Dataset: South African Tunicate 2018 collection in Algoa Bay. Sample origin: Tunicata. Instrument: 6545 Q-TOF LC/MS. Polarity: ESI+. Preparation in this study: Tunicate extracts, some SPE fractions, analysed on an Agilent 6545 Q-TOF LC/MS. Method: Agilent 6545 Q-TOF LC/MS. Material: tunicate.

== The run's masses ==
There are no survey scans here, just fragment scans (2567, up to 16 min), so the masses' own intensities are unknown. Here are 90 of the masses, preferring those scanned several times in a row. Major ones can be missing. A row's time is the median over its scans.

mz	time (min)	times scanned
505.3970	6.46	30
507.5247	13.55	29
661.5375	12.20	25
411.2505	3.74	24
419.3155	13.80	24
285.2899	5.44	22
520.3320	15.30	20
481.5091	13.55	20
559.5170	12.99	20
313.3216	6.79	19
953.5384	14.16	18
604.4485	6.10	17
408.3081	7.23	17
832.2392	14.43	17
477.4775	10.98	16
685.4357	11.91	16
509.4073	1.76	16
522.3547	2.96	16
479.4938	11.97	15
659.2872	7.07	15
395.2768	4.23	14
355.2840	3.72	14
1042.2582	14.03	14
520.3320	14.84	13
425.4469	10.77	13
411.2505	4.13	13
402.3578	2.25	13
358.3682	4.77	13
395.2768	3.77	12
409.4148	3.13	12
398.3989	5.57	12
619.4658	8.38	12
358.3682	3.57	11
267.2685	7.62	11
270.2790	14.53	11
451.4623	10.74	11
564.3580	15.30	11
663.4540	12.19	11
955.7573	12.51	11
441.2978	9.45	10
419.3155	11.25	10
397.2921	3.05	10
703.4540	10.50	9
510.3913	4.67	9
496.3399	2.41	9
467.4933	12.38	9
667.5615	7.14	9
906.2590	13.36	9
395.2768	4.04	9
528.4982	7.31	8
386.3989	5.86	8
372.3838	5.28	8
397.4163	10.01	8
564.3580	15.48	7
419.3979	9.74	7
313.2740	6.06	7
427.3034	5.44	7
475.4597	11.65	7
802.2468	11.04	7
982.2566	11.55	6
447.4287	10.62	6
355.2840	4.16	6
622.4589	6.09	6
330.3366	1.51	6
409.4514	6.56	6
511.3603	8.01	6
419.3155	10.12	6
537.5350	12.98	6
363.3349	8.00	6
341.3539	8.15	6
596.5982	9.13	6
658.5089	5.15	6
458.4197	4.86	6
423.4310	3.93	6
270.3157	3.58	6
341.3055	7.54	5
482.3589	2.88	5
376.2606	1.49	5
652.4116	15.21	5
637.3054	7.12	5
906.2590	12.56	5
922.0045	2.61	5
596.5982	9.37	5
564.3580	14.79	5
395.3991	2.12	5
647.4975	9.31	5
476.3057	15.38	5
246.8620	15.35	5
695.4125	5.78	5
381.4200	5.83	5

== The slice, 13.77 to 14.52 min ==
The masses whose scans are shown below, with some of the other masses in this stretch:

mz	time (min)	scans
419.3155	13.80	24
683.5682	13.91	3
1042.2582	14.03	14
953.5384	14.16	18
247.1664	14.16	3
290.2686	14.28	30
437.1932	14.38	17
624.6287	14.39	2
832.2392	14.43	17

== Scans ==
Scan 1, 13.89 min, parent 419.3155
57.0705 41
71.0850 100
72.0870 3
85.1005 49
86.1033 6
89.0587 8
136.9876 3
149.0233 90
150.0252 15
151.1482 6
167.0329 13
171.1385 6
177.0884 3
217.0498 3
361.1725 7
Precursor ion composition C26H43O4+; no structure assigned.
Peak assignments:
57.0705 = C4H9+
71.0850 = C5H11+
85.1005 = C6H13+
149.0233 = C8H5O3+
151.1482 = C11H19+
167.0329 = C8H7O4+
171.1385 = C10H19O2+

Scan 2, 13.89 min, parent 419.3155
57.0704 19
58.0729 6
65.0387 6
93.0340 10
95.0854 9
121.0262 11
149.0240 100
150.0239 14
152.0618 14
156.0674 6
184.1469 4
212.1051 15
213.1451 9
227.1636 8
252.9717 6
Ion C26H43O4+, likely [M+H]+ of C26H42O4; structure open. Estimated probability 0.96. Likely class: Benzene and substituted derivatives.
Peak assignments:
57.0704 = C4H9+
65.0387 = C5H5+
93.0340 = C6H5O+
95.0854 = C7H11+
149.0240 = C8H5O3+
152.0618 = C12H8+•
212.1051 = C11H16O4+•
227.1636 = C13H23O3+

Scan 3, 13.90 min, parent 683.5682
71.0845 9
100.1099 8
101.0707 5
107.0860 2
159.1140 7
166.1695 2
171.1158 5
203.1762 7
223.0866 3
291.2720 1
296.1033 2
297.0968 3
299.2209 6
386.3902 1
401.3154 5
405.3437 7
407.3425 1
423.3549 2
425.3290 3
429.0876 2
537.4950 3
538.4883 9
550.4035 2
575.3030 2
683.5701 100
Fragments with one fitting formula: 171.1158 C13H15+, 107.0860 C8H11+, 101.0707 C4H9N2O+, 71.0845 C5H11+.

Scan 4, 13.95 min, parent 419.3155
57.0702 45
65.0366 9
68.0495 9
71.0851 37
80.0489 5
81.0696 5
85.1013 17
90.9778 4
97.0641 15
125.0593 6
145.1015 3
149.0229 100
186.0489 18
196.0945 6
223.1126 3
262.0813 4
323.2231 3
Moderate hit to Diisononyl phthalate, CC(C)CCCCCCOC(=O)c1ccccc1C(=O)OCCCCCCC(C)C; C26H42O4 as [M+H]+. The formula is firmer than the structure. Could also be Maxacalcitol (C=C1C(=CC=C2CCCC3(C)C2CCC3C(C)OCCC(C)(C)O)CC(O)CC1O). Class: Benzenoids / Benzene and substituted derivatives.
Peak assignments:
57.0702 = C4H9+
71.0851 = C5H11+
85.1013 = C6H13+
149.0229 = C8H5O3+

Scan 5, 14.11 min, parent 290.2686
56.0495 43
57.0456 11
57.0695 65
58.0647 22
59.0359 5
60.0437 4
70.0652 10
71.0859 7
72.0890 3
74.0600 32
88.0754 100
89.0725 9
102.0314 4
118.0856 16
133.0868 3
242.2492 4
Composition C16H36NO3+; not identified further. Estimated probability 0.99. Likely class: Organonitrogen compounds.
Chance of each structure for C16H35NO3 [M+H]+:
N,N-bis(2-hydroxyethyl)dodecan-1-amine oxide, CCCCCCCCCCCC[N+]([O-])(CCO)CCO, p=38%
something else, p=62%
Peak assignments:
56.0495 = C3H6N+
57.0695 = C4H9+
58.0647 = C3H8N+
60.0437 = C2H6NO+
70.0652 = C4H8N+
71.0859 = C5H11+
74.0600 = C3H8NO+
88.0754 = C4H10NO+
118.0856 = C5H12NO2+

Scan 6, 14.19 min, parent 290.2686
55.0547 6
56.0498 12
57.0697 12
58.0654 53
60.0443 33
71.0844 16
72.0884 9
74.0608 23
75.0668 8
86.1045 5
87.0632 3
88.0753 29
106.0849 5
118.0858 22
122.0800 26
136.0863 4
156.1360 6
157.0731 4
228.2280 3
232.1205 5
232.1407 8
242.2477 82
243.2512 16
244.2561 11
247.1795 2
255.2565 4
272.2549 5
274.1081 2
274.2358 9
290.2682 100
Composition C16H36NO3+; not identified further. Estimated probability 0.99.
Chance of each structure for C16H32O3 [M+NH4]+:
hydroxyhexadecanoate, CCCCCCCCCCCCCCC(O)C(=O)O, p=6%
16-hydroxypalmitic acid, O=C(O)CCCCCCCCCCCCCCCO, p=4%
something else, p=90%
Peak assignments:
55.0547 = C4H7+
56.0498 = C3H6N+
57.0697 = C4H9+
58.0654 = C3H8N+
60.0443 = C2H6NO+
74.0608 = C3H8NO+
88.0753 = C4H10NO+
118.0858 = C5H12NO2+
122.0800 = C4H12NO3+
242.2477 = C15H32NO+
274.2358 = C15H32NO3+
290.2682 = C16H36NO3+ precursor

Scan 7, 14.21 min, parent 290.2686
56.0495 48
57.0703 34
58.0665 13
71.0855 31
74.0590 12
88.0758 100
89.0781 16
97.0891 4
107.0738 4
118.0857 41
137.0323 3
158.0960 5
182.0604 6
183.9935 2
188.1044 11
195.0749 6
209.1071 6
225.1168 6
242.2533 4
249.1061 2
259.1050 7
Composition C16H36NO3+; not identified further. Estimated probability 0.97. Likely class: Organonitrogen compounds.
Peak assignments:
56.0495 = C3H6N+
57.0703 = C4H9+
71.0855 = C5H11+
74.0590 = C3H8NO+
88.0758 = C4H10NO+
118.0857 = C5H12NO2+

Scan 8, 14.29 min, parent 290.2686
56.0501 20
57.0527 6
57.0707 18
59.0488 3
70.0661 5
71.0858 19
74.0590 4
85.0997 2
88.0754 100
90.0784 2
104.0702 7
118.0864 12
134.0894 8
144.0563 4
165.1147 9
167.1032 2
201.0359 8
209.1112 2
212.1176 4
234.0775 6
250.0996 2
Composition C16H36NO3+; not identified further. Estimated probability 0.97. Likely class: Organonitrogen compounds.
Peak assignments:
56.0501 = C3H6N+
57.0707 = C4H9+
71.0858 = C5H11+
74.0590 = C3H8NO+
88.0754 = C4H10NO+
104.0702 = C4H10NO2+
118.0864 = C5H12NO2+

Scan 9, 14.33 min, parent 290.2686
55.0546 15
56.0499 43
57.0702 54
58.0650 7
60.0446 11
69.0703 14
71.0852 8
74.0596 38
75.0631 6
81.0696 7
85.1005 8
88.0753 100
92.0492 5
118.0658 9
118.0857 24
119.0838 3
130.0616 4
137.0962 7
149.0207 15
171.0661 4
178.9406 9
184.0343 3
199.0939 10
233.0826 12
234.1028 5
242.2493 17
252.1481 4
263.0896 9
Composition C16H36NO3+; not identified further. Estimated probability 0.97. Likely class: Organonitrogen compounds.
Peak assignments:
55.0546 = C4H7+
56.0499 = C3H6N+
57.0702 = C4H9+
58.0650 = C3H8N+
60.0446 = C2H6NO+
69.0703 = C5H9+
71.0852 = C5H11+
74.0596 = C3H8NO+
81.0696 = C6H9+
85.1005 = C6H13+
88.0753 = C4H10NO+
118.0857 = C5H12NO2+
137.0962 = C9H13O+

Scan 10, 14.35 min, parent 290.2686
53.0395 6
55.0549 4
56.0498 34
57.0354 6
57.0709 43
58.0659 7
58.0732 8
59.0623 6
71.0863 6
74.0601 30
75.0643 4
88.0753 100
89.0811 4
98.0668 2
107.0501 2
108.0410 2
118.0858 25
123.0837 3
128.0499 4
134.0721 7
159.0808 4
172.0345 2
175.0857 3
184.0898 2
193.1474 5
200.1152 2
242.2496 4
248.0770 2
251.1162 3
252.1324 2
Composition C16H36NO3+; not identified further. Estimated probability 0.97. Likely class: Organonitrogen compounds.
Peak assignments:
53.0395 = C4H5+
56.0498 = C3H6N+
58.0659 = C3H8N+
71.0863 = C5H11+
74.0601 = C3H8NO+
88.0753 = C4H10NO+
118.0858 = C5H12NO2+

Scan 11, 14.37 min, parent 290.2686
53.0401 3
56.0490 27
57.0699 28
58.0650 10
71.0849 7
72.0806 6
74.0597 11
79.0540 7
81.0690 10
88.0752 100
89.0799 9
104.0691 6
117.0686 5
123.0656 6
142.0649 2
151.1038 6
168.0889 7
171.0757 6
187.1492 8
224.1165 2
Composition C16H36NO3+; not identified further. Estimated probability 0.97. Likely class: Organonitrogen compounds.
Peak assignments:
56.0490 = C3H6N+
57.0699 = C4H9+
58.0650 = C3H8N+
71.0849 = C5H11+
72.0806 = C4H10N+
74.0597 = C3H8NO+
79.0540 = C6H7+
81.0690 = C6H9+
88.0752 = C4H10NO+

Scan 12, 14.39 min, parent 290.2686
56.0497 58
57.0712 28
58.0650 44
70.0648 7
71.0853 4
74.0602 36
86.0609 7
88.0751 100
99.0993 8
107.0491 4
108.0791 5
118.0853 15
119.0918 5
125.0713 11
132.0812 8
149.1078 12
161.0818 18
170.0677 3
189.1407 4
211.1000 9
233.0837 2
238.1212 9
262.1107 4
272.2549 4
Composition C16H36NO3+; not identified further. Estimated probability 1.00.
Peak assignments:
56.0497 = C3H6N+
58.0650 = C3H8N+
70.0648 = C4H8N+
71.0853 = C5H11+
74.0602 = C3H8NO+
88.0751 = C4H10NO+
118.0853 = C5H12NO2+

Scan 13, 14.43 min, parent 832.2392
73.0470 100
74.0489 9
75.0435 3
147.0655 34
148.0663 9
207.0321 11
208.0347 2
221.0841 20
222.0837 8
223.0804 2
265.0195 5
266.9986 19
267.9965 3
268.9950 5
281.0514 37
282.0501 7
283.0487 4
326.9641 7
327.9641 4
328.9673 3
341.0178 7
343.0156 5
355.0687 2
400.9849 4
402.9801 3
Likely siloxane background ion. Estimated probability 0.95.

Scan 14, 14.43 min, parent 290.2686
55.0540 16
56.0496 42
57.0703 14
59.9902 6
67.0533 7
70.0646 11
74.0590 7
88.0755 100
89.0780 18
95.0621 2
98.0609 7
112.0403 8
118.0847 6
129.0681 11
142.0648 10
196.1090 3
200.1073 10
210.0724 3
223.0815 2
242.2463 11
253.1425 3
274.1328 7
Composition C16H36NO3+; not identified further. Estimated probability 0.97. Likely class: Organonitrogen compounds.
Peak assignments:
55.0540 = C4H7+
56.0496 = C3H6N+
57.0703 = C4H9+
67.0533 = C5H7+
70.0646 = C4H8N+
74.0590 = C3H8NO+
88.0755 = C4H10NO+
98.0609 = C5H8NO+
242.2463 = C15H32NO+

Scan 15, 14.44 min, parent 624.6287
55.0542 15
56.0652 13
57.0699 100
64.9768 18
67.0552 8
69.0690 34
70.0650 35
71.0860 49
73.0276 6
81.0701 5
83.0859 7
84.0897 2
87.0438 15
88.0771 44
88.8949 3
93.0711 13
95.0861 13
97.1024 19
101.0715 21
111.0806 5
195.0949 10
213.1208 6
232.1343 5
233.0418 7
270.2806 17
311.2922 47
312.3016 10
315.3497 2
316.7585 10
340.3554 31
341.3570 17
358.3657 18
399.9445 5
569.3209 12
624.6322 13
Composition C40H82NO3+; not identified further. Estimated probability 0.99. Likely class: Fatty Acyls.
Chance of each structure for C40H81NO3 [M+H]+:
2-[2-hydroxyethyl(octadecyl)amino]ethyl octadecanoate, CCCCCCCCCCCCCCCCCCN(CCO)CCOC(=O)CCCCCCCCCCCCCCCCC, p=48%
something else, p=52%
Peak assignments:
55.0542 = C4H7+
57.0699 = C4H9+
69.0690 = C5H9+
70.0650 = C4H8N+
71.0860 = C5H11+
73.0276 = C3H5O2+
81.0701 = C6H9+
83.0859 = C6H11+
87.0438 = C4H7O2+
95.0861 = C7H11+
111.0806 = C7H11O+
311.2922 = C20H39O2+
340.3554 = C22H46NO+
358.3657 = C22H48NO2+
624.6322 = C40H82NO3+ precursor

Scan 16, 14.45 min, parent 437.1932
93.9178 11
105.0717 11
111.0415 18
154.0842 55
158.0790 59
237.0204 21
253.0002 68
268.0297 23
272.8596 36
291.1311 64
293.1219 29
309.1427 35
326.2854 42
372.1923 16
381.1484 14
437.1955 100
Tentative composition C24H30NaO6+. A better scan would help confirm this. Much of the strong signal is not assigned to this ion.

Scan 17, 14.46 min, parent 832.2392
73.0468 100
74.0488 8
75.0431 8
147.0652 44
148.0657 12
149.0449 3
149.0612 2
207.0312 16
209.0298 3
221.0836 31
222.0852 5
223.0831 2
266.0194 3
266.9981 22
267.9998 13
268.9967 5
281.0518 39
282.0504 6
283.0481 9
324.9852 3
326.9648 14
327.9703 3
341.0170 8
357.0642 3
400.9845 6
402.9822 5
Likely siloxane background ion. Estimated probability 0.95.

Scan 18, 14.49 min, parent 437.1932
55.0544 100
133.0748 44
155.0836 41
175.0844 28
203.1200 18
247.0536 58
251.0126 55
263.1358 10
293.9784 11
Tentative composition C24H30NaO6+. A better scan would help confirm this. Much of the strong signal is not assigned to this ion.

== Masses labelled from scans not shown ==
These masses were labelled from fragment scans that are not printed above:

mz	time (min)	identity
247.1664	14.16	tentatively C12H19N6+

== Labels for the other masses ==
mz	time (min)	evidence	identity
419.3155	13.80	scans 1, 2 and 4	tentatively Diisononyl phthalate or an isomer, C26H42O4 [M+H]+, usually a lab contaminant
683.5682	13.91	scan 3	unknown
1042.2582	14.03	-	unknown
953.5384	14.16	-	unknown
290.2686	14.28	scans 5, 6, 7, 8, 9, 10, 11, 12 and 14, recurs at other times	C16H36NO3+ (perhaps background, or a peak's tail)
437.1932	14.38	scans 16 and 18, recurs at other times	tentatively C24H30NaO6+ (the spectrum may be mixed) (perhaps background, or a peak's tail)
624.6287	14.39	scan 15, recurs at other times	C40H82NO3+ (perhaps background, or a peak's tail)
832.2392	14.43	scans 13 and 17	probably a siloxane background ion